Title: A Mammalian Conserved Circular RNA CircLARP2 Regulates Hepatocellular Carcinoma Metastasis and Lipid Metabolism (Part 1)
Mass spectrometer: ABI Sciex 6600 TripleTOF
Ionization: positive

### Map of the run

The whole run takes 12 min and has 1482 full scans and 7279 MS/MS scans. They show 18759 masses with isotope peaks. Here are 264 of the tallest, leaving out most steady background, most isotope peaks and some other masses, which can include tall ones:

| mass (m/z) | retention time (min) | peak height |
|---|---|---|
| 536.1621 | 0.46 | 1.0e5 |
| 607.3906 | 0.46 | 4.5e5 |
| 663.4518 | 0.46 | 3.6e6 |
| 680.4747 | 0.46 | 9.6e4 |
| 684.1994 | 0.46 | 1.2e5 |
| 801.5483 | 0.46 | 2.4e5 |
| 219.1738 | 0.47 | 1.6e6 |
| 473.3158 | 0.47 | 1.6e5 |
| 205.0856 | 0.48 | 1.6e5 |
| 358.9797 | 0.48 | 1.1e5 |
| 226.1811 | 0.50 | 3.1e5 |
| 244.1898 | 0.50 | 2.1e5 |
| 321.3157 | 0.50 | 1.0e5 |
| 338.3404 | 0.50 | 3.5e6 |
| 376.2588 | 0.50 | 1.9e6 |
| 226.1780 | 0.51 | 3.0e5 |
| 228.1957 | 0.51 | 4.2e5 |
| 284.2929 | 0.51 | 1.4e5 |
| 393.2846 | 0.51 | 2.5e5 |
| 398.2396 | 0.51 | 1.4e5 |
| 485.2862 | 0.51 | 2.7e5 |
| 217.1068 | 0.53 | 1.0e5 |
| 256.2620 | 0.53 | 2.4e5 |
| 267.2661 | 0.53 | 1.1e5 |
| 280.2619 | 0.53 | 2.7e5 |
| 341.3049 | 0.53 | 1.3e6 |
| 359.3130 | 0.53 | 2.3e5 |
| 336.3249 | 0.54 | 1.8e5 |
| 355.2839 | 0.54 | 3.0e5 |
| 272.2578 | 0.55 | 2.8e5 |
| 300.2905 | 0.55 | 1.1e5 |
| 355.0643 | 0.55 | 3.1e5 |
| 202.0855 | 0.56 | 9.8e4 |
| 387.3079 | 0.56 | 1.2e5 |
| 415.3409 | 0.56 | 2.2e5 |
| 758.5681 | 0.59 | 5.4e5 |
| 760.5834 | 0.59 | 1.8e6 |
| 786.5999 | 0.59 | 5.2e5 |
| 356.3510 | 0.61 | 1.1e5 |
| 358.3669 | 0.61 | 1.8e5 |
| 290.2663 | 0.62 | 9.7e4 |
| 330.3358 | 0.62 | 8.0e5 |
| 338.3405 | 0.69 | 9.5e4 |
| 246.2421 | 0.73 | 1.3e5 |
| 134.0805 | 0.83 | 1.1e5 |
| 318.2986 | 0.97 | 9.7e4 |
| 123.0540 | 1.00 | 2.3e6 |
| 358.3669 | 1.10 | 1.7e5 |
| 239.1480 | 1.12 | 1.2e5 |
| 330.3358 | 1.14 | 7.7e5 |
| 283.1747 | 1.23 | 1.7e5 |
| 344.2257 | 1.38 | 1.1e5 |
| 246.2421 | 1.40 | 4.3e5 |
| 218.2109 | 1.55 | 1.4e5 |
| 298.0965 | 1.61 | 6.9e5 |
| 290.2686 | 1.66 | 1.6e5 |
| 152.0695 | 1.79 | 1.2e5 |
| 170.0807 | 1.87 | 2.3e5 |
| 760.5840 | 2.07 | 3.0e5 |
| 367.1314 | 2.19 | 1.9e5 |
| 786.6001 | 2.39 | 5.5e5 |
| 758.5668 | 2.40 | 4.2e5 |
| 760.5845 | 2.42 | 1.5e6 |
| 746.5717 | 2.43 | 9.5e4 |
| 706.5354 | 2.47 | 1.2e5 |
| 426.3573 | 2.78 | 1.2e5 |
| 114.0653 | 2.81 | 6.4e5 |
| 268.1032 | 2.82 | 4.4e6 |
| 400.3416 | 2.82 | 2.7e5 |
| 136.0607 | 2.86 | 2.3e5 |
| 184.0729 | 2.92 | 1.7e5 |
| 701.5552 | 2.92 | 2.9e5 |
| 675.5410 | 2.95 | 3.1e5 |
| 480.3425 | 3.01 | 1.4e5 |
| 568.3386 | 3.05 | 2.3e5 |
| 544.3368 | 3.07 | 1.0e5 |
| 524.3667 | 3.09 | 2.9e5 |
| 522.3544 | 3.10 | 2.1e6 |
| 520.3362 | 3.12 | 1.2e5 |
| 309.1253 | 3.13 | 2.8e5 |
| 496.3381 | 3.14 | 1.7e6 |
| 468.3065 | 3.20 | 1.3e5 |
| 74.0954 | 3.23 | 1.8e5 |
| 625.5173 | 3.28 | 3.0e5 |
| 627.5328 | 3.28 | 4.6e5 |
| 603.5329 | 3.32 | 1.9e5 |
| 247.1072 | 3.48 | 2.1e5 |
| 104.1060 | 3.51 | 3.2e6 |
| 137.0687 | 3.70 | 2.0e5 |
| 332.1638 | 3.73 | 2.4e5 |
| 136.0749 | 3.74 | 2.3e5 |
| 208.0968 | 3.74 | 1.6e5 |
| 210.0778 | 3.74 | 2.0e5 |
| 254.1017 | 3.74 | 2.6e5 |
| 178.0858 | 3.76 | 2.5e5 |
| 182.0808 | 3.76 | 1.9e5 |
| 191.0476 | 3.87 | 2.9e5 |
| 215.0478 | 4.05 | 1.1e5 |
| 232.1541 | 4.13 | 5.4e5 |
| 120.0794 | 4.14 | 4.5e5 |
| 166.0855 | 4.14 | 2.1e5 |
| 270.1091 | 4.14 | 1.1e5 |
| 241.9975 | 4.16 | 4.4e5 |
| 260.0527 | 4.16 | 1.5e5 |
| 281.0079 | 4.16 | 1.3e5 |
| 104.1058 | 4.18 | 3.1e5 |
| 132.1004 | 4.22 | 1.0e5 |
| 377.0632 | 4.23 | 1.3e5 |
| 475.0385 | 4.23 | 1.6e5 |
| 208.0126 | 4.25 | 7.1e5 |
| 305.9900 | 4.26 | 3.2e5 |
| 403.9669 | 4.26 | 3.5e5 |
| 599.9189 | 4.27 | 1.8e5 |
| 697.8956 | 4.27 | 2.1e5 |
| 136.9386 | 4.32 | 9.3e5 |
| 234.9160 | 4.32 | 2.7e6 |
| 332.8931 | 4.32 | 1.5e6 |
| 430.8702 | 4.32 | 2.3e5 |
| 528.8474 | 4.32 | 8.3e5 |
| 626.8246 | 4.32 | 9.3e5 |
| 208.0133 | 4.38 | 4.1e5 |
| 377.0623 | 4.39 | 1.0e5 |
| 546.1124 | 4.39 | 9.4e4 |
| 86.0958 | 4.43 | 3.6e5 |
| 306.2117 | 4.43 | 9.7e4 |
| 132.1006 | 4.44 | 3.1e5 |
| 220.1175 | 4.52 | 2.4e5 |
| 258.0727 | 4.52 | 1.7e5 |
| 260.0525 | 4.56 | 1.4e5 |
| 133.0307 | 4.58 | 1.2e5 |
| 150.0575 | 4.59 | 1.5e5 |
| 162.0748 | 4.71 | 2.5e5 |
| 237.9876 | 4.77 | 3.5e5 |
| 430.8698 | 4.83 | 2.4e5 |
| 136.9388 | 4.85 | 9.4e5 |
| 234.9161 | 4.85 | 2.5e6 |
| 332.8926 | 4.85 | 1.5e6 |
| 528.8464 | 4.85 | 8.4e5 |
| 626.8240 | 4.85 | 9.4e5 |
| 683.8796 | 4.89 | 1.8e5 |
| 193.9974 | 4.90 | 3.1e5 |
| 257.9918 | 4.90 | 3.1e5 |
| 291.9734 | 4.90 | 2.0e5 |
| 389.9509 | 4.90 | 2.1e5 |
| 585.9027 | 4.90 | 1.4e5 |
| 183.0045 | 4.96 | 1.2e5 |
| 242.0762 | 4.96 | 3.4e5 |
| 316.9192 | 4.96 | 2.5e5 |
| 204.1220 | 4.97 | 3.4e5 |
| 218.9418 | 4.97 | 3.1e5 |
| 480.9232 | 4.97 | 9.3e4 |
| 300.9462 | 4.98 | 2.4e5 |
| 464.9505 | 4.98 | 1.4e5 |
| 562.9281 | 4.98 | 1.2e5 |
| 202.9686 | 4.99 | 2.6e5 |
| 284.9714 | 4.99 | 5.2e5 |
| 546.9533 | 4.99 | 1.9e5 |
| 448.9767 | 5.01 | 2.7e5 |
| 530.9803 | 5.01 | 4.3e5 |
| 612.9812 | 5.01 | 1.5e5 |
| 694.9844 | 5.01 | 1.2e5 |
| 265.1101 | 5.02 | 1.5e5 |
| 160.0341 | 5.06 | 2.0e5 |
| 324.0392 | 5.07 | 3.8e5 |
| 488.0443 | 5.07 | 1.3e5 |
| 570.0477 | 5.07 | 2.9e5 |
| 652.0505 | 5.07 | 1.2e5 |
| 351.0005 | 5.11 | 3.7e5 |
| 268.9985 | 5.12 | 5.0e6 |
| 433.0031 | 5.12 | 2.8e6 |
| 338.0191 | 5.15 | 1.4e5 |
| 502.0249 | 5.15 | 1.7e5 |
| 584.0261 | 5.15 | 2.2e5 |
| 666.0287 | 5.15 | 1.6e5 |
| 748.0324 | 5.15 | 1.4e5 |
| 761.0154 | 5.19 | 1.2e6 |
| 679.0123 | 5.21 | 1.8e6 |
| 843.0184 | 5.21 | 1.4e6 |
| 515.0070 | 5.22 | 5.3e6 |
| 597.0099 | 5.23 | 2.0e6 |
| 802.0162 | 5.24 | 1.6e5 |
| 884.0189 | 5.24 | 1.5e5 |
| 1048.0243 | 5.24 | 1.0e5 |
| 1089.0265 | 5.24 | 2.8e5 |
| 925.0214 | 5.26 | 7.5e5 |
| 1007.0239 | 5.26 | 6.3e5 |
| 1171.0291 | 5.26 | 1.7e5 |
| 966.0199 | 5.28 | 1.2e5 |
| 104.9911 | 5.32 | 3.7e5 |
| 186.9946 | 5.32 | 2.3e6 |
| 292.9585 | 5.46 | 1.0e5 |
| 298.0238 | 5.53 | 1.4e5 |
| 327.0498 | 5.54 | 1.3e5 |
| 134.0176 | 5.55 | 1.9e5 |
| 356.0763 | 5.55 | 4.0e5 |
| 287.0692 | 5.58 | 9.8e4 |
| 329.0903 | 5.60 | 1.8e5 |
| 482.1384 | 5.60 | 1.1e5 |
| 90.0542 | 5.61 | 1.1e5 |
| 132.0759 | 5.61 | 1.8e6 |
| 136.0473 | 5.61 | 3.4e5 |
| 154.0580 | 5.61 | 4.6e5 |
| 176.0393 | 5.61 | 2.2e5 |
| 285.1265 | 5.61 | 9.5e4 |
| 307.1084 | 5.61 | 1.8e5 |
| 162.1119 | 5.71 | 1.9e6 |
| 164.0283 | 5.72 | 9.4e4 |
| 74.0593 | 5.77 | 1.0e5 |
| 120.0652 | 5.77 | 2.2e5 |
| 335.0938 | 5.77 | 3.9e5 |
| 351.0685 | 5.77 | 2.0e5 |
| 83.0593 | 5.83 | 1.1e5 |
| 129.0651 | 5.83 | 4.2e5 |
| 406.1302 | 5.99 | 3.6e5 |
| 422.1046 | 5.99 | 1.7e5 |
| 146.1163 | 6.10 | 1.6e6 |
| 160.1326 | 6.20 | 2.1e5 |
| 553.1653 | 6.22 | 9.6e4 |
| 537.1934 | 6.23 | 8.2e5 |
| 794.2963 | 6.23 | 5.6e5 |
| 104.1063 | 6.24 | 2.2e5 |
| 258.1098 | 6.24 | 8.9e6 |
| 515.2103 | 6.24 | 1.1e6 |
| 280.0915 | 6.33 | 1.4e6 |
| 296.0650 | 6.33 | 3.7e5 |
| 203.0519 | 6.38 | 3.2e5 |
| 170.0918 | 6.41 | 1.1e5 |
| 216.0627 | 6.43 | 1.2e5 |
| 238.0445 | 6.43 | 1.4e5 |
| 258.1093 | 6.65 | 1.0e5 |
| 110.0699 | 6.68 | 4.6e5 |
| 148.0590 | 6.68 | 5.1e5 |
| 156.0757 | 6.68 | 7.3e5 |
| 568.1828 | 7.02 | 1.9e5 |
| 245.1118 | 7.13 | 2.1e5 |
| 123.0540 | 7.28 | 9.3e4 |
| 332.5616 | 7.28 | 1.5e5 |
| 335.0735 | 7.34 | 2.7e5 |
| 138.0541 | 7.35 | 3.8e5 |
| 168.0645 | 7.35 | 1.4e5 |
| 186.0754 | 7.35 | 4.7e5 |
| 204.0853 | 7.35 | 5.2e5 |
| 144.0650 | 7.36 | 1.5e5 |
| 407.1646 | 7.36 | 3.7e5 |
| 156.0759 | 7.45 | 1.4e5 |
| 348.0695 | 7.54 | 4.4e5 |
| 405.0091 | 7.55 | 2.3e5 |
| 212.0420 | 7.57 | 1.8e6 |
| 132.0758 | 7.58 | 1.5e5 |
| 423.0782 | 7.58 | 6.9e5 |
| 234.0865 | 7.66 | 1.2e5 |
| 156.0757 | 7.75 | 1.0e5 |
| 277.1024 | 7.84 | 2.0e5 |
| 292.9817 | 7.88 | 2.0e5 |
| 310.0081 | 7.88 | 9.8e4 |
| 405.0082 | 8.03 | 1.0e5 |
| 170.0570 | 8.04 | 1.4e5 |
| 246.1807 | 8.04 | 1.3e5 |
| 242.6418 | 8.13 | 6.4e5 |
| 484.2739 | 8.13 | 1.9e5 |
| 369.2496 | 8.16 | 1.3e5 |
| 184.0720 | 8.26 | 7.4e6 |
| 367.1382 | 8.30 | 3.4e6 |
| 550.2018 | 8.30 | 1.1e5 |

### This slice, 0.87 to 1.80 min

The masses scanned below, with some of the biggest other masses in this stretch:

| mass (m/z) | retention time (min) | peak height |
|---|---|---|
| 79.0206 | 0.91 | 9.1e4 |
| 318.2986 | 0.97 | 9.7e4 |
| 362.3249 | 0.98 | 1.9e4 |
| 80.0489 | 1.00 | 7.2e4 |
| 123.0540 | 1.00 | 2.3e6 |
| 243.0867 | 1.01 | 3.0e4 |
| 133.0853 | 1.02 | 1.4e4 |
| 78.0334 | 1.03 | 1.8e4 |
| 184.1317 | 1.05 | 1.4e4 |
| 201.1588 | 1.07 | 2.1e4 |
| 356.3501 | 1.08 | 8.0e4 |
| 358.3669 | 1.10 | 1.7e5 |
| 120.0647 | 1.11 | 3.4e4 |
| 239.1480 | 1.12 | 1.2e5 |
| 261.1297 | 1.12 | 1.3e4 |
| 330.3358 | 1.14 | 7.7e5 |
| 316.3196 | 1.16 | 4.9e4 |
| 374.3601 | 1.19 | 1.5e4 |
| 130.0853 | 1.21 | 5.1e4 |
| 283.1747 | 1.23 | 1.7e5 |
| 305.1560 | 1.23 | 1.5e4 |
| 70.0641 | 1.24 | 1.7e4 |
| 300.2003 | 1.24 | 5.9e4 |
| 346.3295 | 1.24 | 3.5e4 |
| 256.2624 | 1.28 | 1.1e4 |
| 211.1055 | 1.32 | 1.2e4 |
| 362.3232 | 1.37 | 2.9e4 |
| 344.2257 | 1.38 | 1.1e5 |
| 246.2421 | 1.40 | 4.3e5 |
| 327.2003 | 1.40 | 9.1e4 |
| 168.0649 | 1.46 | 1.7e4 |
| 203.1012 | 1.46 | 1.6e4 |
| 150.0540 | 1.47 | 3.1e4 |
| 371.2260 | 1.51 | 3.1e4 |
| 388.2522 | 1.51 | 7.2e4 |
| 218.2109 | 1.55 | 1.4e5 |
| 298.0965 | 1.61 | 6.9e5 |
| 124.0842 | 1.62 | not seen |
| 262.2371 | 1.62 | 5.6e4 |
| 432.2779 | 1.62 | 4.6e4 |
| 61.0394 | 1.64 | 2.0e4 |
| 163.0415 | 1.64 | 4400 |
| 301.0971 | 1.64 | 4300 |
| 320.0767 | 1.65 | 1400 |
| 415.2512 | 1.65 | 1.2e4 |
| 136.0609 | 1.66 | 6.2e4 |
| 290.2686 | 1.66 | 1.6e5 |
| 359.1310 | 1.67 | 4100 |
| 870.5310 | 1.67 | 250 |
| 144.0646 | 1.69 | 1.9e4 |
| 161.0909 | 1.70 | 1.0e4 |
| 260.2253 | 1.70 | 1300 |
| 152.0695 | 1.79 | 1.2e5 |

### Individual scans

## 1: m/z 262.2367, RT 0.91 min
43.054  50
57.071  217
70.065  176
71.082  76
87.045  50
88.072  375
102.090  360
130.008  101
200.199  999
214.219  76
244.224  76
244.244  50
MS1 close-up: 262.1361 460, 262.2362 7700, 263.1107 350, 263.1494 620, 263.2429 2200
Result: The ion is C14H32NO3+. This scan alone may not settle the call. Some main peaks are unassigned, so the spectrum may be mixed.

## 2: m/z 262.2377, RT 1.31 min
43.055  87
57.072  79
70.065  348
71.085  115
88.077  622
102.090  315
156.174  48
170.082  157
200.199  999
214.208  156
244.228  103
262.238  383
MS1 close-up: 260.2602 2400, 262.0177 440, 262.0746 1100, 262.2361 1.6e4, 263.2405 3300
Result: Tentative composition C14H32NO3+. This spectrum alone may not be enough to confirm it. Some main peaks are unassigned, so the spectrum may be mixed.

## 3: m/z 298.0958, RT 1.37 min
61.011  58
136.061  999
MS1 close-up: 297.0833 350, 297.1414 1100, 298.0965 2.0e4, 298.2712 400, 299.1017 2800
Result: Likely 5'-methylthioadenosine, CSCC1OC(n2cnc3c(N)ncnc32)C(O)C1O (C11H15N5O3S, [M+H]+). Class: 5'-deoxyribonucleosides.
Fragment ions: 136.061 = C5H6N5+ protonated adenine | 61.011 = C2H5S+
Possible structures for C11H15N5O3S [M+H]+ (probability): 5'-methylthioadenosine, CSCC1OC(n2cnc3c(N)ncnc32)C(O)C1O: 0.79 | other: 0.21

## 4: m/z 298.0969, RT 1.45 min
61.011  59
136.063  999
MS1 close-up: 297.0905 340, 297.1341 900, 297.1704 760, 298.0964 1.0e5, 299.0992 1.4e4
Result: Likely 5'-methylthioadenosine, CSCC1OC(n2cnc3c(N)ncnc32)C(O)C1O (C11H15N5O3S, [M+H]+). Class: 5'-deoxyribonucleosides.
Fragment ions: 136.063 = C5H6N5+ protonated adenine | 61.011 = C2H5S+
Possible structures for C11H15N5O3S [M+H]+ (probability): 5'-methylthioadenosine, CSCC1OC(n2cnc3c(N)ncnc32)C(O)C1O: 0.79 | other: 0.21

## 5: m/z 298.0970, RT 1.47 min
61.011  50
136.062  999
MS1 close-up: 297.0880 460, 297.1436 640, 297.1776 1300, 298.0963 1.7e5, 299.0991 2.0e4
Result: Likely 5'-methylthioadenosine, CSCC1OC(n2cnc3c(N)ncnc32)C(O)C1O (C11H15N5O3S, [M+H]+). Class: 5'-deoxyribonucleosides.
Fragment ions: 136.062 = C5H6N5+ protonated adenine | 61.011 = C2H5S+
Possible structures for C11H15N5O3S [M+H]+ (probability): 5'-methylthioadenosine, CSCC1OC(n2cnc3c(N)ncnc32)C(O)C1O: 0.79 | other: 0.21

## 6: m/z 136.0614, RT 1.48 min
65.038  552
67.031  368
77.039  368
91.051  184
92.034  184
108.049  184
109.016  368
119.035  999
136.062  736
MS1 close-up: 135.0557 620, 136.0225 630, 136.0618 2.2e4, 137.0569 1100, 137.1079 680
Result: Appears at about the same time as scan 3, whose fragments include this mass, so it may be a piece formed before the scan. Going by this scan only: The ion is C5H6N5+.

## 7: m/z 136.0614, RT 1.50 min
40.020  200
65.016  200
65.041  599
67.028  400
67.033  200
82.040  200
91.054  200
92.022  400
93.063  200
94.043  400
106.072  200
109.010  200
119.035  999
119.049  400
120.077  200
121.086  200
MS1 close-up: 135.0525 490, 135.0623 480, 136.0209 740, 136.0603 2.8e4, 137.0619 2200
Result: Elutes with scan 3, whose fragments include this mass, so it may be a piece formed before the scan. From this scan alone: Precursor loses NH3 to 119.035. Fragments with one fitting formula: 67.028 C3H3N2+.

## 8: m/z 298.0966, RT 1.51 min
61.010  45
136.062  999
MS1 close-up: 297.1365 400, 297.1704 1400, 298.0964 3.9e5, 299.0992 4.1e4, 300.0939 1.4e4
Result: Likely 5'-methylthioadenosine, CSCC1OC(n2cnc3c(N)ncnc32)C(O)C1O (C11H15N5O3S, [M+H]+). Class: 5'-deoxyribonucleosides.
Fragment ions: 136.062 = C5H6N5+ protonated adenine | 61.010 = C2H5S+
Possible structures for C11H15N5O3S [M+H]+ (probability): 5'-methylthioadenosine, CSCC1OC(n2cnc3c(N)ncnc32)C(O)C1O: 0.79 | other: 0.21

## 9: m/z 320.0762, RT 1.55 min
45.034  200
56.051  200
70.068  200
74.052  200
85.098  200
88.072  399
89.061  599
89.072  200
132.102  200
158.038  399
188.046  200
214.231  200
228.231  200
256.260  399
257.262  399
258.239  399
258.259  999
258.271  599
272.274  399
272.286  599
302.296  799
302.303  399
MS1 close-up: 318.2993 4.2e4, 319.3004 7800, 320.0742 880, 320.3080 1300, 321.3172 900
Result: Appears at about the same time as scan 3, and together they fit one molecule, C11H15N5O3S, as [M+H]+ there and [M+Na]+ here. That would make the ion C11H15N5NaO3S+.

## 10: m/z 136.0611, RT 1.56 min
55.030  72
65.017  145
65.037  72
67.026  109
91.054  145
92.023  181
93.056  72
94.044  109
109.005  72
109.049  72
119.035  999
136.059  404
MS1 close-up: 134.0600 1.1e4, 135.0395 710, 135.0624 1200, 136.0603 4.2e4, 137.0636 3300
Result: Comes out with scan 3, whose fragments include this mass, so it may be a piece broken off in the ion source. Going by this scan only: The ion is C5H6N5+. Class: Imidazopyrimidines. This scan alone may not settle the call.
Fragment ions: 119.035 = C5H3N4+ loss of NH3 | 109.049 = C4H5N4+ loss of HCN | 92.023 = C4H2N3+ loss of CH4N2 | 55.030 = C2H3N2+ loss of C3H3N3

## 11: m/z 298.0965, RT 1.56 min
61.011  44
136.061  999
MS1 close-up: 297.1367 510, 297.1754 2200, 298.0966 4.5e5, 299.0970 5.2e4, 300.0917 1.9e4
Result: Likely 5'-methylthioadenosine, CSCC1OC(n2cnc3c(N)ncnc32)C(O)C1O (C11H15N5O3S, [M+H]+). Class: 5'-deoxyribonucleosides.
Fragment ions: 136.061 = C5H6N5+ protonated adenine | 61.011 = C2H5S+
Possible structures for C11H15N5O3S [M+H]+ (probability): 5'-methylthioadenosine, CSCC1OC(n2cnc3c(N)ncnc32)C(O)C1O: 0.79 | other: 0.21

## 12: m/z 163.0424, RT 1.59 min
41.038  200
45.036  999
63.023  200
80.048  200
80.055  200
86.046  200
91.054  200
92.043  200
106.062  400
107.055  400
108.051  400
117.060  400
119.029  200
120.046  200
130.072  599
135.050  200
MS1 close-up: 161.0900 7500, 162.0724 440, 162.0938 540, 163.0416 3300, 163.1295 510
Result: The ion is C6H11O3S+. This ion alone may not settle the call. Some main peaks are unassigned, so the spectrum may be mixed.

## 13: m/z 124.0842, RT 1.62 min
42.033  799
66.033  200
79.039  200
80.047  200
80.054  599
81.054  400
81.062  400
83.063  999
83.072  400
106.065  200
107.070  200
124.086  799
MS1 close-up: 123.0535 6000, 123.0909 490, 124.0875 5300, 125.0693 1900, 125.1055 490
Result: Fragments with one fitting formula: 79.039 C2H7O3+, 42.033 C2H4N+.

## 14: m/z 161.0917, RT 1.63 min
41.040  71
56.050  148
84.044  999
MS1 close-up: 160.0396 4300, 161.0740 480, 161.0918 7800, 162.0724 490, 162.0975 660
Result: Likely formula C6H12N2O3 ([M+H]+, ion C6H13N2O3+).
Fragment ions: 84.044 = C4H6NO+ loss of C2H7NO2 | 56.050 = C3H6N+ | 41.040 = C3H5+
Possible structures for C6H12N2O3 [M+H]+ (probability): Methyl 2,5-diamino-5-oxopentanoate, COC(=O)C(N)CCC(N)=O: 0.12 | other: 0.88

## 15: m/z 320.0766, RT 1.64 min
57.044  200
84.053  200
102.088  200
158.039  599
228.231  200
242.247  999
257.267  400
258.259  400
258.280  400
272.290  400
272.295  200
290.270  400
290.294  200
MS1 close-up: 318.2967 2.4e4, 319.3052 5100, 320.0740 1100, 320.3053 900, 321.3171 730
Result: This mass peaks at the same time as that of scan 3, and the two masses fit one molecule, C11H15N5O3S, as [M+H]+ there and [M+Na]+ here. The ion is then C11H15N5NaO3S+.

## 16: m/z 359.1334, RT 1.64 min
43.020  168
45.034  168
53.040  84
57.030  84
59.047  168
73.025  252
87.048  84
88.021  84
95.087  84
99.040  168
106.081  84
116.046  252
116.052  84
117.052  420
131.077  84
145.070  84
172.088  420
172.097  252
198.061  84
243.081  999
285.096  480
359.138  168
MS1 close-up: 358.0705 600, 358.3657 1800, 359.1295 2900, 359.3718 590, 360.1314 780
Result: Likely formula C17H18N4O5 ([M+H]+, ion C17H19N4O5+). This scan alone may not settle the call.
Fragment ions: 359.138 = C17H19N4O5+ precursor | 285.096 = C14H13N4O3+ loss of C3H6O2 | 172.097 = C8H14NO3+ | 172.088 = C10H10N3+ | 116.046 = C3H6N3O2+ | 95.087 = C7H11+ | 45.034 = C2H5O+
Possible structures (probability): CC(=O)C(O)C(O)Cn1c2nc(=O)[nH]c(=O)c-2nc2cc(C)c(C)cc21 as [M+H]+: 0.10 | Cc1cc2nc3c(=O)[nH]c(=O)nc-3n(CC3OCC(O)C3O)c2cc1C as [M+H]+: 0.10 | Riboflavin, Cc1cc2nc3c(=O)[nH]c(=O)nc-3n(CC(O)C(O)C(O)CO)c2cc1C as [M+H-H2O]+: 0.03 | other: 0.77

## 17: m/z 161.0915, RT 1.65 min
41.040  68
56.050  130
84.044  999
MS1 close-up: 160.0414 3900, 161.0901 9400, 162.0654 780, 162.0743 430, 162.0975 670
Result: Likely formula C6H12N2O3 ([M+H]+, ion C6H13N2O3+).
Fragment ions: 84.044 = C4H6NO+ loss of C2H7NO2 | 56.050 = C3H6N+ | 41.040 = C3H5+
Possible structures for C6H12N2O3 [M+H]+ (probability): Methyl 2,5-diamino-5-oxopentanoate, COC(=O)C(N)CCC(N)=O: 0.12 | other: 0.88

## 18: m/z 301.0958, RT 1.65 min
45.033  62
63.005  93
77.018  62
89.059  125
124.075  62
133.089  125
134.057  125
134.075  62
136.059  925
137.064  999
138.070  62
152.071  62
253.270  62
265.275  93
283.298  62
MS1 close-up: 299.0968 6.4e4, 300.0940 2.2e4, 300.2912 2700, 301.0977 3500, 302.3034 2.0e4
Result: Fragments with one fitting formula: 89.059 C4H9O2+, 45.033 C2H5O+. The spectrum may be mixed.

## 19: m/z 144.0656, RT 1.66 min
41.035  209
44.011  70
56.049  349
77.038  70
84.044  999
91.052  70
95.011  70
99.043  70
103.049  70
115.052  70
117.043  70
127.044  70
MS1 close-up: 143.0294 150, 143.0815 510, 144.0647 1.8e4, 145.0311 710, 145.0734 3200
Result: Likely formula C6H9NO3 ([M+H]+, ion C6H10NO3+).
Fragment ions: 99.043 = C5H7O2+ loss of CH3NO | 84.044 = C4H6NO+ loss of C2H4O2 | 56.049 = C3H6N+ loss of C3H4O3
Possible structures for C6H9NO3 [M+H]+ (probability): Methyl L-pyroglutamate, COC(=O)C1CCC(O)=N1: 0.34 | other: 0.66

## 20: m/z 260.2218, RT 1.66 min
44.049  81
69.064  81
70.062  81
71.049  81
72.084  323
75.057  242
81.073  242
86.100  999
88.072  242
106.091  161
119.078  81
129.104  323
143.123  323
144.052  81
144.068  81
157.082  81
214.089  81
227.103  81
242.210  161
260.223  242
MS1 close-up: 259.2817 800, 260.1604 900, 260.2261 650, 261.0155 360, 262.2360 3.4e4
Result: Fragments with one fitting formula: 44.049 C2H6N+.

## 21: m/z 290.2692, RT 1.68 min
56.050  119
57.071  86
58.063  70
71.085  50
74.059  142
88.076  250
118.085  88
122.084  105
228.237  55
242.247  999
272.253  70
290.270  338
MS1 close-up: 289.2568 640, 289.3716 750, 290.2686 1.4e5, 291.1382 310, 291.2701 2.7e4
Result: Tentatively N,N-bis(2-hydroxyethyl)dodecan-1-amine oxide, CCCCCCCCCCCC[N+]([O-])(CCO)CCO or a related isomer (C16H35NO3, [M+H]+). Class: Organonitrogen compounds.
Fragment ions: 290.270 = C16H36NO3+ precursor | 242.247 = C15H32NO+ loss of CH4O2 | 118.085 = C5H12NO2+ | 88.076 = C4H10NO+ | 74.059 = C3H8NO+ | 71.085 = C5H11+ | 57.071 = C4H9+ | 56.050 = C3H6N+
Possible structures for C16H35NO3 [M+H]+ (probability): N,N-bis(2-hydroxyethyl)dodecan-1-amine oxide, CCCCCCCCCCCC[N+]([O-])(CCO)CCO: 0.31 | other: 0.69

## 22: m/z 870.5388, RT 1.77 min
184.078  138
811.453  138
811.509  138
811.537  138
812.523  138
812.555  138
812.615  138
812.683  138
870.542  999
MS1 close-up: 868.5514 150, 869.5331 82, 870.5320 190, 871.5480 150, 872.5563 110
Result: Tentatively the lipid PC 40:7 (C48H82NO8P, [M+K]+). This ion alone may not settle the call.
Fragment ions: 870.542 = C48H82KNO8P+ precursor | 812.555 = C48H79NO7P+ | 811.537 = C47H81KO6P+ loss of CHNO2 | 811.509 = C46H77KO7P+ loss of C2H5NO

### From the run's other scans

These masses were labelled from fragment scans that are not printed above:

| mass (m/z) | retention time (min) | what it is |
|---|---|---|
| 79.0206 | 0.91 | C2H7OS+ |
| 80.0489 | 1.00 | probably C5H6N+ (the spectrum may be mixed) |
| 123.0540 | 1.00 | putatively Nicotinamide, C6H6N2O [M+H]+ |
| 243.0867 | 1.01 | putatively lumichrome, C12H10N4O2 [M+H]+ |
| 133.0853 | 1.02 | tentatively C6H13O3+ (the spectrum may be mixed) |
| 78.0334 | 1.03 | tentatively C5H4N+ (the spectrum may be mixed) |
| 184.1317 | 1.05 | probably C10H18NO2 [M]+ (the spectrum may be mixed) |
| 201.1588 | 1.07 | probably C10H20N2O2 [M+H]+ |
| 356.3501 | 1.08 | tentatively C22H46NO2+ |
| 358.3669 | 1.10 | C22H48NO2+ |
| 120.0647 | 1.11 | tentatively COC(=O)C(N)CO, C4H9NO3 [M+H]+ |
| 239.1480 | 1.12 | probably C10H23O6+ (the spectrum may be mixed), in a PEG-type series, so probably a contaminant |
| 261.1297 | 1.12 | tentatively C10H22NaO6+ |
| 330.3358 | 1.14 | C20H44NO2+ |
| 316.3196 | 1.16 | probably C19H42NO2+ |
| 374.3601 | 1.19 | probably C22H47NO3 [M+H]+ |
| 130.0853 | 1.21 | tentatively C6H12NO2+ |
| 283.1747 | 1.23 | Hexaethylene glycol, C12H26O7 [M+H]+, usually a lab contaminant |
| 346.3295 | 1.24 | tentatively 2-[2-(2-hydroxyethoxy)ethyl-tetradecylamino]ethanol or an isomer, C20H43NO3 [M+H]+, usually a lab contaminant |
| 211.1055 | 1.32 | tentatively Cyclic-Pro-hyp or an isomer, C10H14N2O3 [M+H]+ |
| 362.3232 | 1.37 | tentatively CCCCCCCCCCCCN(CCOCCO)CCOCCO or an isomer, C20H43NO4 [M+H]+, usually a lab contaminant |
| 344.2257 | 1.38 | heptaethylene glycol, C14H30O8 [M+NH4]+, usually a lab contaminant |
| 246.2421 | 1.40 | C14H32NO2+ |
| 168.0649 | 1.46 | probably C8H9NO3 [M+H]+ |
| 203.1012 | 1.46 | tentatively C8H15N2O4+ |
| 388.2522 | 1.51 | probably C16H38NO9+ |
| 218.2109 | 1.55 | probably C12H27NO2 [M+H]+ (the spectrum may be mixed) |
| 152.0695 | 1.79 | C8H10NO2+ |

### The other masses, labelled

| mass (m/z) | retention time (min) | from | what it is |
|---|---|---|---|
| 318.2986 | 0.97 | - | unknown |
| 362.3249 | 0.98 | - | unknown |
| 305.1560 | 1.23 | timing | probably [M+Na]+ of the molecule that gives 283.1747 (Hexaethylene glycol), usually a lab contaminant |
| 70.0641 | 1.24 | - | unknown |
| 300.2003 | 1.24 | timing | probably [M+NH4]+ of the molecule that gives 283.1747 (Hexaethylene glycol), usually a lab contaminant |
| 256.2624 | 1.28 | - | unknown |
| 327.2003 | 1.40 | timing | probably [M+H]+ of the molecule that gives 344.2257 (heptaethylene glycol), usually a lab contaminant |
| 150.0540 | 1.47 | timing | probably [M+H-H2O]+ of the molecule that gives 168.0649 (C8H9NO3) |
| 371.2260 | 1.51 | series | likely a PEG-type polymer or detergent, in a series with steps of C2H4O |
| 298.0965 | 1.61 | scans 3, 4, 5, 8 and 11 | likely 5'-methylthioadenosine, C11H15N5O3S [M+H]+ |
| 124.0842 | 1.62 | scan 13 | unknown |
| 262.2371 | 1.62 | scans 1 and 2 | probably C14H32NO3+ (the spectrum may be mixed) |
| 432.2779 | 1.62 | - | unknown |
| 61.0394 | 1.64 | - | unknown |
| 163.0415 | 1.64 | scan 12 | probably C6H11O3S+ (the spectrum may be mixed) |
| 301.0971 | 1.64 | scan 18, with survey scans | probably an isotope peak of 298.0965 |
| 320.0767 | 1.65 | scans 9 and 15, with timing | probably [M+Na]+ of the molecule that gives 298.0965 (likely 5'-methylthioadenosine) |
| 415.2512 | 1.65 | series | likely a PEG-type polymer or detergent, in a series with steps of C2H4O |
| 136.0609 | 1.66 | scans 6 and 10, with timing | C5H6N5+, probably an in-source fragment of the molecule that gives 298.0965 (likely 5'-methylthioadenosine) |
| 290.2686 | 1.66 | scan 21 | tentatively N,N-bis(2-hydroxyethyl)dodecan-1-amine oxide or an isomer, C16H35NO3 [M+H]+, usually a lab contaminant |
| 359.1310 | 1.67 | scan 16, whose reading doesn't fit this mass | unknown |
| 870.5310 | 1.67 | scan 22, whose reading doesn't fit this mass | unknown |
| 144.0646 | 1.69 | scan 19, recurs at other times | probably C6H9NO3 [M+H]+ (perhaps background, or a peak's tail) |
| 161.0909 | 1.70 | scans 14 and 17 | probably C6H12N2O3 [M+H]+ |
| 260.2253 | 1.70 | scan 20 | unknown |

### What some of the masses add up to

- At 1.23 min, 3 masses probably come from one molecule, Hexaethylene glycol (C12H26O7), usually a lab contaminant: 283.1747 [M+H]+, 305.1560 [M+Na]+ and 300.2003 [M+NH4]+.
- At 1.38 min, 2 masses probably come from one molecule, heptaethylene glycol (C14H30O8), usually a lab contaminant: 344.2257 [M+NH4]+ and 327.2003 [M+H]+.
- At 1.46 min, 2 masses probably come from one molecule, C8H9NO3: 168.0649 [M+H]+ and 150.0540 [M+H-H2O]+.
- At 1.61 min, 3 masses probably come from one molecule, likely 5'-methylthioadenosine (C11H15N5O3S): 298.0965 [M+H]+, 320.0767 [M+Na]+ and 136.0609 fragment.